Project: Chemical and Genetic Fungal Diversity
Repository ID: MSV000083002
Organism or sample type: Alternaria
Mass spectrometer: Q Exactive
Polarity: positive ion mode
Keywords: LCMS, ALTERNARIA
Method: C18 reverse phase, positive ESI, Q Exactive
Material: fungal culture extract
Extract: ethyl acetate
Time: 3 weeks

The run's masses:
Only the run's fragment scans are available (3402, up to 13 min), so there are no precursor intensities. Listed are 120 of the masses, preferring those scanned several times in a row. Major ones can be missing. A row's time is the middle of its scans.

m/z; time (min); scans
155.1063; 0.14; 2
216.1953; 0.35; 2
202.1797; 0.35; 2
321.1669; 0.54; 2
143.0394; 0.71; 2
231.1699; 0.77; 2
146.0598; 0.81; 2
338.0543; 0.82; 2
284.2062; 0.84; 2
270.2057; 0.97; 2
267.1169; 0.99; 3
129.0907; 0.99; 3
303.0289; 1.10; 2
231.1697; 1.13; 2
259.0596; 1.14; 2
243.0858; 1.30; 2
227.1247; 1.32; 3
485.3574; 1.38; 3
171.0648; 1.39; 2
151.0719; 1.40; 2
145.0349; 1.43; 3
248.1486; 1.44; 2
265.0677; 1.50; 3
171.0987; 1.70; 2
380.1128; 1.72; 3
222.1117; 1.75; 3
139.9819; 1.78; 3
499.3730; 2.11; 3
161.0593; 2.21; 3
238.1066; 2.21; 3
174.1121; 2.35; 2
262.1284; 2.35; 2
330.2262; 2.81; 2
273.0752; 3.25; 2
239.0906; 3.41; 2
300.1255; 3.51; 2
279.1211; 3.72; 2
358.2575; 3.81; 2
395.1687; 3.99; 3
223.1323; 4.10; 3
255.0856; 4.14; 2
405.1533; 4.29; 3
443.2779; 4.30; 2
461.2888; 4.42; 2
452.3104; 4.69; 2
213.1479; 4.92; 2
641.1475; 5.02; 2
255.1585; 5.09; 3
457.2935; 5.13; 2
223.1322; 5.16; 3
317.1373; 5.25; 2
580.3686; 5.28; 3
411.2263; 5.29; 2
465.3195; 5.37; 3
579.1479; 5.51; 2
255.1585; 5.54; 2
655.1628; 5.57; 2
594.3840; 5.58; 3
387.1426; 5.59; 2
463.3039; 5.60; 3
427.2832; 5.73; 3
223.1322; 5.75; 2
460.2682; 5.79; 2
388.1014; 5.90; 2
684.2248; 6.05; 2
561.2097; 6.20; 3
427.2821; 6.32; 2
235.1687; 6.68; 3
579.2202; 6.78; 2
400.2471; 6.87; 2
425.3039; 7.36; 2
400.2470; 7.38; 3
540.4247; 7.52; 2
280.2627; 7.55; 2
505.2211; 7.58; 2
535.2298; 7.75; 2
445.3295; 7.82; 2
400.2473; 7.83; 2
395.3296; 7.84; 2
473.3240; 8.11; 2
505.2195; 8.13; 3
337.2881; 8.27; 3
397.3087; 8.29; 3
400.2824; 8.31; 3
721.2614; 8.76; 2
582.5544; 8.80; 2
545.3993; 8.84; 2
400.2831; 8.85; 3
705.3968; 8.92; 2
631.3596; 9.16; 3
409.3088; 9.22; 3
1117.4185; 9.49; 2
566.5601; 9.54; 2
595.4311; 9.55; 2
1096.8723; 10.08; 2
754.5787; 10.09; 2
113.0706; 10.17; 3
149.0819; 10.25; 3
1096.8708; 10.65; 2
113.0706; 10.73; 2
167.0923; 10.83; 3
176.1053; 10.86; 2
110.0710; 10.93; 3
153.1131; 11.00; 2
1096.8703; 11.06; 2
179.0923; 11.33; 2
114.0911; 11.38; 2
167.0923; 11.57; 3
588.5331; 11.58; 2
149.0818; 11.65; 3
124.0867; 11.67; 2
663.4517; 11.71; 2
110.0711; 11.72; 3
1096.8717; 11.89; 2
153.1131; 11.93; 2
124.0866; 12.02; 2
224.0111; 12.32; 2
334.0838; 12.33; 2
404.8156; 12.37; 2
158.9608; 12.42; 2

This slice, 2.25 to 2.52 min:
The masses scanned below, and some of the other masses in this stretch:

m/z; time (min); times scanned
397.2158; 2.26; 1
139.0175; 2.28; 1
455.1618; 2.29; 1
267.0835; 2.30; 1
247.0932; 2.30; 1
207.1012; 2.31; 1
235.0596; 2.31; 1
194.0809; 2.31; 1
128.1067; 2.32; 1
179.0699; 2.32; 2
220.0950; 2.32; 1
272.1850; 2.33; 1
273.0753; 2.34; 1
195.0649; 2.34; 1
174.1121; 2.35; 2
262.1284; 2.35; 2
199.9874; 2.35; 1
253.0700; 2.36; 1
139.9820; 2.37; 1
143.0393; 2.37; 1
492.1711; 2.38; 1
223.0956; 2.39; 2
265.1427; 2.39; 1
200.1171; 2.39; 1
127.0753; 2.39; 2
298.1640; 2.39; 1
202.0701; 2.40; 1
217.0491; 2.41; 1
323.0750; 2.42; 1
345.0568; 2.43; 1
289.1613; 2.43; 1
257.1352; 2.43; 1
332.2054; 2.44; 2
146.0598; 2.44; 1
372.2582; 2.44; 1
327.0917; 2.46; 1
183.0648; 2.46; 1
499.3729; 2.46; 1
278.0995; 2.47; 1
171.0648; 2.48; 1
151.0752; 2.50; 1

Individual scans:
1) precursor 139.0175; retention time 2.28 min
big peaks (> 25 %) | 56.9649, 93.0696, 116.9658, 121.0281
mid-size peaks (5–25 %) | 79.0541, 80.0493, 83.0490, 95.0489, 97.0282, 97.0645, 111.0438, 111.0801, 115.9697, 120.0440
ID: No confident formula. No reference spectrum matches.

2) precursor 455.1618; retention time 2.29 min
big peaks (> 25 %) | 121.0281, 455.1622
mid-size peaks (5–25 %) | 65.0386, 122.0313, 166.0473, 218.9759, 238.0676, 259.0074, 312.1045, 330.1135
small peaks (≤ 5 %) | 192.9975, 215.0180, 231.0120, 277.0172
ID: Low-mass fragments fit 65.0386 C5H5+. Formula candidates: C18H28N2NaO10+ 0.23. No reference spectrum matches.

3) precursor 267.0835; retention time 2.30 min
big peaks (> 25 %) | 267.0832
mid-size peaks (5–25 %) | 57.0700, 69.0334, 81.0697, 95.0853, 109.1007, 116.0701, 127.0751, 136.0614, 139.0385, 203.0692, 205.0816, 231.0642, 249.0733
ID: Ion formula probably C11H16NaO6+. Confidence 0.72.
Peaks:
57.0700 = C4H9+
69.0334 = C4H5O+
81.0697 = C6H9+
95.0853 = C7H11+
109.1007 = C8H13+
127.0751 = C7H11O2+
139.0385 = C7H7O3+
249.0733 = C11H14NaO5+
267.0832 = C11H16NaO6+ precursor

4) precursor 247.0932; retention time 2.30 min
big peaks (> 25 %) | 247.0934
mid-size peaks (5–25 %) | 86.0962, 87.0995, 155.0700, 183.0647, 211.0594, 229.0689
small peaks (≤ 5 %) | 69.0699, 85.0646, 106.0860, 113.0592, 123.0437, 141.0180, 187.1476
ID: Low-mass fragments fit 155.0700 C8H11O3+, 141.0180 C6H5O4+, 123.0437 C7H7O2+, 113.0592 C6H9O2+, 106.0860 C4H12NO2+, 86.0962 C5H12N+, 85.0646 C5H9O+, 69.0699 C5H9+. Commonly read as 86.0962 (leucine or isoleucine immonium), though other structures fit. No confident formula. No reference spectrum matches.

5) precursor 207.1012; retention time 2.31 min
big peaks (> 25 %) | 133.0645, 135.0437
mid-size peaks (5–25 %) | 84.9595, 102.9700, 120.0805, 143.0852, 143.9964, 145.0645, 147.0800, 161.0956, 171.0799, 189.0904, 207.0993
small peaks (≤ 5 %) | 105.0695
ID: The ion is C12H15O3+. Confidence 0.99.
Peaks:
105.0695 = C8H9+
133.0645 = C9H9O+
135.0437 = C8H7O2+
143.0852 = C11H11+
145.0645 = C10H9O+
147.0800 = C10H11O+
161.0956 = C11H13O+
171.0799 = C12H11O+
189.0904 = C12H13O2+
207.0993 = C12H15O3+ precursor

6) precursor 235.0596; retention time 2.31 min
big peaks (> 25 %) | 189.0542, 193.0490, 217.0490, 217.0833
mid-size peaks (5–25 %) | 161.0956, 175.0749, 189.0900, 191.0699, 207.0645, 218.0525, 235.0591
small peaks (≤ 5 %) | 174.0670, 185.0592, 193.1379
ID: Ion C12H11O5+, likely [M+H]+ of C12H10O5; structure open. Confidence 0.92.
Chance of each structure for C12H10O5 [M+H]+:
Cc1cc(=O)c2c(CC(=O)O)cc(O)cc2o1: 12%
Anhydrobrazilic Acid, COc1ccc2c(=O)c(CC(=O)O)coc2c1: 8%
6-acetyl-5,7-dihydroxy-2-methylchromen-4-one, CC(=O)c1c(O)cc2oc(C)cc(=O)c2c1O: 4%
something else: 76%
Peaks:
189.0542 = C11H9O3+
191.0699 = C11H11O3+
193.0490 = C10H9O4+
207.0645 = C11H11O4+
217.0490 = C12H9O4+
235.0591 = C12H11O5+ precursor

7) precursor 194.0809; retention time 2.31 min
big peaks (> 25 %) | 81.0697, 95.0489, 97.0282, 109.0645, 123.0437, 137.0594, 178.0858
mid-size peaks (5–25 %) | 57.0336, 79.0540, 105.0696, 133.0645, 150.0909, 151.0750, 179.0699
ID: The ion is C10H12NO3+. Confidence 0.96.
Peaks:
57.0336 = C3H5O+
79.0540 = C6H7+
81.0697 = C6H9+
95.0489 = C6H7O+
97.0282 = C5H5O2+
105.0696 = C8H9+
109.0645 = C7H9O+
123.0437 = C7H7O2+
133.0645 = C9H9O+
137.0594 = C8H9O2+
150.0909 = C9H12NO+
151.0750 = C9H11O2+

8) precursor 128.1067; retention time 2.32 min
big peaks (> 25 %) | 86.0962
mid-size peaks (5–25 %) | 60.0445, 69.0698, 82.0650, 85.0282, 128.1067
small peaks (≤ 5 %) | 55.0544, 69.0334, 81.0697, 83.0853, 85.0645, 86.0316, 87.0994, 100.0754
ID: The ion is C7H14NO+. Confidence 1.00.
Chance of each structure:
3-Amino-5-methylhexanoic acid, CC(C)CC(N)CC(=O)O as [M+H-H2O]+: 24%
4-butylazetidin-2-one, CCCCC1CC(=O)N1 as [M+H]+: 5%
3-Amino-4-methylhexanoic acid, CCC(C)C(N)CC(=O)O as [M+H-H2O]+: 4%
4-(2-methylpropyl)azetidin-2-one, CC(C)CC1CC(=O)N1 as [M+H]+: 3%
something else: 64%
Peaks:
60.0445 = C2H6NO+
69.0698 = C5H9+
82.0650 = C5H8N+
83.0853 = C6H11+
86.0962 = C5H12N+
128.1067 = C7H14NO+ precursor

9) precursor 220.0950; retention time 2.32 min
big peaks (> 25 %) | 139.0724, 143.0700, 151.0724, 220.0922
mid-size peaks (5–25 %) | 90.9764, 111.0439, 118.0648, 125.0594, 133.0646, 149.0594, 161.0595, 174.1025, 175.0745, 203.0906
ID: Losses from the precursor: CH3NO to 175.0745. Low-mass fragments fit 143.0700 C7H11O3+, 125.0594 C7H9O2+, 118.0648 C8H8N+, 111.0439 C6H7O2+. No confident formula. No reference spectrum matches.

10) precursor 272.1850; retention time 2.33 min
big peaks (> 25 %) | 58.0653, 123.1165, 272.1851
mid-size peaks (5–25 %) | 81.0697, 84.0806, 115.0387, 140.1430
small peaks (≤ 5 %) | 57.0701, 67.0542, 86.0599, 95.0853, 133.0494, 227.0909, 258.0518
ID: Ion C14H26NO4+, likely [M+H]+ of C14H25NO4; structure open. Confidence 0.96. Class: Fatty Acyls.
Chance of each structure for C14H25NO4 [M+H]+:
COC(=O)CCC(=O)OC1CC(C)(C)NC(C)(C)C1: 25%
CC1(C)CC(OC(=O)CCCC(=O)O)CC(C)(C)N1: 23%
CC(CC(=O)OC1CC(C)(C)NC(C)(C)C1)C(=O)O: 4%
something else: 48%
Peaks:
58.0653 = C3H8N+
81.0697 = C6H9+
84.0806 = C5H10N+
115.0387 = C5H7O3+
123.1165 = C9H15+
140.1430 = C9H18N+
272.1851 = C14H26NO4+ precursor

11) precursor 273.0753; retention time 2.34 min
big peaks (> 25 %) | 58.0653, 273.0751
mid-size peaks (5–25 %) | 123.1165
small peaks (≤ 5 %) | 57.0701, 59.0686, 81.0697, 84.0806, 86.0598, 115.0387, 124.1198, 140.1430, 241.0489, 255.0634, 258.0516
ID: Ion formula probably C15H13O5+.

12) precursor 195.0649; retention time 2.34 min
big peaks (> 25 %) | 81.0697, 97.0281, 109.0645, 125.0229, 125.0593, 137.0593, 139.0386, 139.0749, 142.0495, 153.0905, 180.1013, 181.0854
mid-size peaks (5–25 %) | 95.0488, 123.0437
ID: Ion C10H11O4+, likely [M+H]+ of C10H10O4; structure open. Confidence 0.80.
Peaks:
81.0697 = C6H9+
95.0488 = C6H7O+
97.0281 = C5H5O2+
109.0645 = C7H9O+
123.0437 = C7H7O2+
125.0229 = C6H5O3+
125.0593 = C7H9O2+
137.0593 = C8H9O2+
139.0386 = C7H7O3+
139.0749 = C8H11O2+

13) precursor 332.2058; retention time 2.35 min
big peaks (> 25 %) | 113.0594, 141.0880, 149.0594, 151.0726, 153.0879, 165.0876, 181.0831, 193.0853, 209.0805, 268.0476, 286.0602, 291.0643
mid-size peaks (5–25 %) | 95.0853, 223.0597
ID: Ion formula probably C16H30NO6+. This scan alone may not settle the call. Some main peaks are unassigned, so the spectrum may be mixed.

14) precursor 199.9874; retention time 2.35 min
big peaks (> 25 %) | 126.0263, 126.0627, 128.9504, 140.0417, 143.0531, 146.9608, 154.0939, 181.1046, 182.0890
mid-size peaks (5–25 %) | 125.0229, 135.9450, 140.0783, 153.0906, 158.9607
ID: Likely iron adduct ion: FeC5H8N2O3+. This scan alone may not settle the call. Confidence 0.93.

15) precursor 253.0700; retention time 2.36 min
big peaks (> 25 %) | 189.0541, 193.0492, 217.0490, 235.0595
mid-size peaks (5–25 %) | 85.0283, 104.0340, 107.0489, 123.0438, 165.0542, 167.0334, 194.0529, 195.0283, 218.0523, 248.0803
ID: Ion C12H13O6+, likely [M+H]+ of C12H12O6; structure open. Confidence 0.99.
Chance of each structure for C12H12O6 [M+H]+:
CC1(O)CC(=O)c2c(CC(=O)O)cc(O)cc2O1 (in silico): 12%
something else: 88%
Peaks:
85.0283 = C4H5O2+
107.0489 = C7H7O+
123.0438 = C7H7O2+
165.0542 = C9H9O3+
167.0334 = C8H7O4+
189.0541 = C11H9O3+
193.0492 = C10H9O4+
195.0283 = C9H7O5+
217.0490 = C12H9O4+
235.0595 = C12H11O5+

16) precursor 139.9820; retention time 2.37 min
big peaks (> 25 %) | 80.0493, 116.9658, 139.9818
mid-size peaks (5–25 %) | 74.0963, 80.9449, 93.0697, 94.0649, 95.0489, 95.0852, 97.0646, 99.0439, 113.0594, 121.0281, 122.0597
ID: No confident formula. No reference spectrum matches.

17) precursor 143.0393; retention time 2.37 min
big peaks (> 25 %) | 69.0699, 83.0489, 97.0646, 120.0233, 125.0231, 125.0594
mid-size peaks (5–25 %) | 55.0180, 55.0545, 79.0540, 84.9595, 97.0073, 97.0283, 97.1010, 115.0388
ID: Low-mass fragments fit 97.0646 C6H9O+, 83.0489 C5H7O+, 79.0540 C6H7+, 69.0699 C5H9+, 55.0545 C4H7+. No confident formula. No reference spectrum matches.

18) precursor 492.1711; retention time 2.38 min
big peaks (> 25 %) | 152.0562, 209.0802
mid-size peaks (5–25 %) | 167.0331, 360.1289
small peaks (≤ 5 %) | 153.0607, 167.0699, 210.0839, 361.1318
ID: Ion C21H26N5O9+, likely [M+H]+ of C21H25N5O9; structure open. Confidence 0.96. Class: Purine nucleosides.
Peaks:
152.0562 = C5H6N5O+
167.0331 = C8H7O4+
167.0699 = C9H11O3+
209.0802 = C11H13O4+
360.1289 = C16H18N5O5+

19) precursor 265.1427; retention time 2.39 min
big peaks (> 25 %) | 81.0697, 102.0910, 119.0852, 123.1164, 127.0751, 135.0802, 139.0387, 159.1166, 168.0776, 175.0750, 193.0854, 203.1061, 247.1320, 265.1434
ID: Ion C15H21O4+, likely [M+H]+ of C15H20O4; structure open. Confidence 0.83.
Peaks:
81.0697 = C6H9+
119.0852 = C9H11+
123.1164 = C9H15+
127.0751 = C7H11O2+
135.0802 = C9H11O+
139.0387 = C7H7O3+
159.1166 = C12H15+
168.0776 = C9H12O3+•
175.0750 = C11H11O2+
193.0854 = C11H13O3+
203.1061 = C13H15O2+
247.1320 = C15H19O3+
265.1434 = C15H21O4+ precursor

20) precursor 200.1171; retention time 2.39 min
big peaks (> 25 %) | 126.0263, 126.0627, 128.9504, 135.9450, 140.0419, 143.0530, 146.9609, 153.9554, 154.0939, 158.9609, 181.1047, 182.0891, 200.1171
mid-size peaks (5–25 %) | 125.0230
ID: No confident formula. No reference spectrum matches.

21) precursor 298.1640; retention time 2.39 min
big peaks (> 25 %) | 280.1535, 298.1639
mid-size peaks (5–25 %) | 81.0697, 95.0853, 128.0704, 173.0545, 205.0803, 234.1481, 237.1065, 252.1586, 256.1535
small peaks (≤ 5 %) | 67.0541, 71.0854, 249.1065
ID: The ion is C15H24NO5+. Confidence 0.97.
Peaks:
67.0541 = C5H7+
71.0854 = C5H11+
81.0697 = C6H9+
95.0853 = C7H11+
128.0704 = C6H10NO2+
234.1481 = C14H20NO2+
252.1586 = C14H22NO3+
256.1535 = C13H22NO4+
280.1535 = C15H22NO4+
298.1639 = C15H24NO5+ precursor

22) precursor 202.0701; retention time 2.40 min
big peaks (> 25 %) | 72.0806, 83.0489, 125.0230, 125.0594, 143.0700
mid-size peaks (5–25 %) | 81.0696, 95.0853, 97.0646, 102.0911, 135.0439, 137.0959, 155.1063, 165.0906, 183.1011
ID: Ion formula probably C8H12NO5+. Confidence 0.59.
Peaks:
81.0696 = C6H9+
83.0489 = C5H7O+
95.0853 = C7H11+
97.0646 = C6H9O+
125.0230 = C6H5O3+
125.0594 = C7H9O2+
143.0700 = C7H11O3+

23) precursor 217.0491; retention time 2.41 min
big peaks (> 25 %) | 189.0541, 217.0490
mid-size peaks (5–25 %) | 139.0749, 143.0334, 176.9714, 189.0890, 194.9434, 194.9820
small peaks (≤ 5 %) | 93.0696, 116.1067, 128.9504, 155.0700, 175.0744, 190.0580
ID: Appears at about the same time as scan 15, and together they fit one molecule, C12H12O6, as [M+H]+ there and [M+H-2H2O]+ here. The ion is then C12H9O4+.
Peaks:
189.0541 = C11H9O3+
217.0490 = C12H9O4+ precursor

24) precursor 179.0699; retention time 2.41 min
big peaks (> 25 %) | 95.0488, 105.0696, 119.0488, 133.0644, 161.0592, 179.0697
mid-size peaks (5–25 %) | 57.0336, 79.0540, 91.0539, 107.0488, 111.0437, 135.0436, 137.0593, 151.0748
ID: Ion C10H11O3+, likely [M+H]+ of C10H10O3; structure open. Confidence 0.86.
Peaks:
57.0336 = C3H5O+
79.0540 = C6H7+
91.0539 = C7H7+
95.0488 = C6H7O+
105.0696 = C8H9+
107.0488 = C7H7O+
111.0437 = C6H7O2+
119.0488 = C8H7O+
133.0644 = C9H9O+
135.0436 = C8H7O2+
137.0593 = C8H9O2+
151.0748 = C9H11O2+
161.0592 = C10H9O2+
179.0697 = C10H11O3+ precursor

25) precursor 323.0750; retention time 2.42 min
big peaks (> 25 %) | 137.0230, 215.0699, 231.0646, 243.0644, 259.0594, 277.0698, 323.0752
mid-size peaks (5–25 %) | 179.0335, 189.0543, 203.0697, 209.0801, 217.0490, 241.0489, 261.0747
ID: Ion C15H15O8+, likely [M+H]+ of C15H14O8; structure open. Confidence 0.99. Class: Benzopyrans.
Peaks:
137.0230 = C7H5O3+
179.0335 = C9H7O4+
189.0543 = C11H9O3+
203.0697 = C12H11O3+
209.0801 = C11H13O4+
215.0699 = C13H11O3+
217.0490 = C12H9O4+
231.0646 = C13H11O4+
241.0489 = C14H9O4+
243.0644 = C14H11O4+
259.0594 = C14H11O5+
261.0747 = C14H13O5+
277.0698 = C14H13O6+
323.0752 = C15H15O8+ precursor

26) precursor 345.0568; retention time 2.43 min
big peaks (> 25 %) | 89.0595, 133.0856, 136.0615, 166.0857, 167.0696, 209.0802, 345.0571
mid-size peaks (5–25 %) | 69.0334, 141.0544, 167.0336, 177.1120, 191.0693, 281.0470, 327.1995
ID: Comes out with scan 25, and together they fit one molecule, C15H14O8, as [M+H]+ there and [M+Na]+ here. So this ion is probably C15H14NaO8+.
Peaks:
69.0334 = C4H5O+
89.0595 = C4H9O2+
141.0544 = C7H9O3+
167.0336 = C8H7O4+
167.0696 = C9H11O3+
191.0693 = C11H11O3+
209.0802 = C11H13O4+
345.0571 = C15H14NaO8+ precursor

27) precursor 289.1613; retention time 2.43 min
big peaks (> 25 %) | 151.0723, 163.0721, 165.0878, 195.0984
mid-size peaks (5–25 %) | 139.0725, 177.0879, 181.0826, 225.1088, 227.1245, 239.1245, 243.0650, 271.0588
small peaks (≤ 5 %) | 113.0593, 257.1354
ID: Ion formula probably C10H21N6O4+.

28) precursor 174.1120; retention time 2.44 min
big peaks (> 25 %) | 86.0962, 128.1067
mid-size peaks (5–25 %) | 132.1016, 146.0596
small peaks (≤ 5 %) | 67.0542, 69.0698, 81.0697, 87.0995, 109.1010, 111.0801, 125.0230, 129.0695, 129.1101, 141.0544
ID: [M+H]+, C8H15NO3, CC(=O)NC(CC(C)C)C(=O)O, N-acetyl-l-leucine [level 2] Ambiguous: N-Acetyl-D-allo-isoleucine (CCC(C)C(NC(C)=O)C(=O)O) fits too. Belongs to Organic acids and derivatives > Carboxylic acids and derivatives.
Peaks:
86.0962 = C5H12N+
128.1067 = C7H14NO+
132.1016 = C6H14NO2+

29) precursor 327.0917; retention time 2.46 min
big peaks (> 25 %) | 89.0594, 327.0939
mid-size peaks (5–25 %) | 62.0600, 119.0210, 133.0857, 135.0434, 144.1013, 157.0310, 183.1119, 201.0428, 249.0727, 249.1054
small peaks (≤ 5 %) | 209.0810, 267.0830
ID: Low-mass fragments fit 133.0857 C6H13O3+, 89.0594 C4H9O2+, 62.0600 C2H8NO+. Commonly read as 133.0857 (polyethylene glycol unit), 89.0594 (polyethylene glycol unit), though other structures fit. No confident formula. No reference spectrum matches.

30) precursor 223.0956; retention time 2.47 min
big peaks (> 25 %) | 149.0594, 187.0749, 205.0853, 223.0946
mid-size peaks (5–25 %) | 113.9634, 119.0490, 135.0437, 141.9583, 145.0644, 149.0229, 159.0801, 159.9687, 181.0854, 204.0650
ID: Ion C12H15O4+, likely [M+H]+ of C12H14O4; structure open. Confidence 0.92.
Peaks:
119.0490 = C8H7O+
135.0437 = C8H7O2+
145.0644 = C10H9O+
149.0229 = C8H5O3+
149.0594 = C9H9O2+
159.0801 = C11H11O+
181.0854 = C10H13O3+
187.0749 = C12H11O2+
205.0853 = C12H13O3+
223.0946 = C12H15O4+ precursor

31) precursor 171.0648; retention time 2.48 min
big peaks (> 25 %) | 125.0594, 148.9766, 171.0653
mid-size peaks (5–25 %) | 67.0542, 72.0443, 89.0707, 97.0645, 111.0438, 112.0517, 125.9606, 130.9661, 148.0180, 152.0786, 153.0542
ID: Ion C8H11O4+, likely [M+H]+ of C8H10O4; structure open. Confidence 0.99.
Chance of each structure for C8H10O4 [M+H]+:
Penicillic acid, C=C(C)C(=O)C(=CC(=O)O)OC: 15%
5-hydroxy-4-methoxy-5-prop-1-en-2-ylfuran-2-one, C=C(C)C1(O)OC(=O)C=C1OC: 6%
something else: 79%
Peaks:
67.0542 = C5H7+
97.0645 = C6H9O+
111.0438 = C6H7O2+
125.0594 = C7H9O2+
153.0542 = C8H9O3+
171.0653 = C8H11O4+ precursor

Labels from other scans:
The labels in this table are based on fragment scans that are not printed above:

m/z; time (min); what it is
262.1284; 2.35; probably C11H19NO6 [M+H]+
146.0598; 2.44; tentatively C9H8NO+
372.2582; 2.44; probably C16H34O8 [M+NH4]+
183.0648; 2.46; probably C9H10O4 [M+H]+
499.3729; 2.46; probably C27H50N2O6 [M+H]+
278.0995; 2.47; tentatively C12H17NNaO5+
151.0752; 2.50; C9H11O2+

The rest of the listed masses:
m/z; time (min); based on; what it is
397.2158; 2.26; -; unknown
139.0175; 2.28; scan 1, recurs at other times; unknown (perhaps background, or a peak's tail)
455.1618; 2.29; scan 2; unknown
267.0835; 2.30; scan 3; tentatively C11H16NaO6+
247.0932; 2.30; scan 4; unknown
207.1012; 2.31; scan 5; C12H15O3+
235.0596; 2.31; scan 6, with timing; probably [M+H-H2O]+ of the molecule that gives 253.0700 (C12H12O6)
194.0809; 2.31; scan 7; C10H12NO3+
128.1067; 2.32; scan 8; C7H14NO+
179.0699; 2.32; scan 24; probably C10H10O3 [M+H]+
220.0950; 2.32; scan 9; unknown
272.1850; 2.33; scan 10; probably C14H25NO4 [M+H]+
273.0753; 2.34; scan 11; tentatively C15H13O5+
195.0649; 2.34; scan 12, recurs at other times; probably C10H10O4 [M+H]+ (perhaps background, or a peak's tail)
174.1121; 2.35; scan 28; putatively N-acetyl-l-leucine or an isomer, C8H15NO3 [M+H]+
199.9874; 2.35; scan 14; probably an iron adduct ion
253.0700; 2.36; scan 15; probably C12H12O6 [M+H]+
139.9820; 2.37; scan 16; unknown
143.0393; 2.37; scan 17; unknown
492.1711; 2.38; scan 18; probably C21H25N5O9 [M+H]+
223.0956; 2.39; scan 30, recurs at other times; probably C12H14O4 [M+H]+ (perhaps background, or a peak's tail)
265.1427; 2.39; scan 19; probably C15H20O4 [M+H]+
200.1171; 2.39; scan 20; unknown
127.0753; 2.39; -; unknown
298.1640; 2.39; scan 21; C15H24NO5+
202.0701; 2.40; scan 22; tentatively C8H12NO5+
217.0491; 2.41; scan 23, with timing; probably [M+H-2H2O]+ of the molecule that gives 253.0700 (C12H12O6)
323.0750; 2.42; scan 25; probably C15H14O8 [M+H]+
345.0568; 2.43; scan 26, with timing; probably [M+Na]+ of the molecule that gives 323.0750 (C15H14O8)
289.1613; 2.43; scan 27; tentatively C10H21N6O4+
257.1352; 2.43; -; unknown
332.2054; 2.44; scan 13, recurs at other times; tentatively C16H30NO6+ (the spectrum may be mixed) (perhaps background, or a peak's tail)
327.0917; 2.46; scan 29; unknown
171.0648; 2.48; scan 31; probably C8H10O4 [M+H]+

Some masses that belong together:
- At 2.36 min, 3 masses probably come from one molecule, C12H12O6: 253.0700 [M+H]+, 235.0596 [M+H-H2O]+ and 217.0491 [M+H-2H2O]+.
- At 2.42 min, 2 masses probably come from one molecule, C15H14O8: 323.0750 [M+H]+ and 345.0568 [M+Na]+.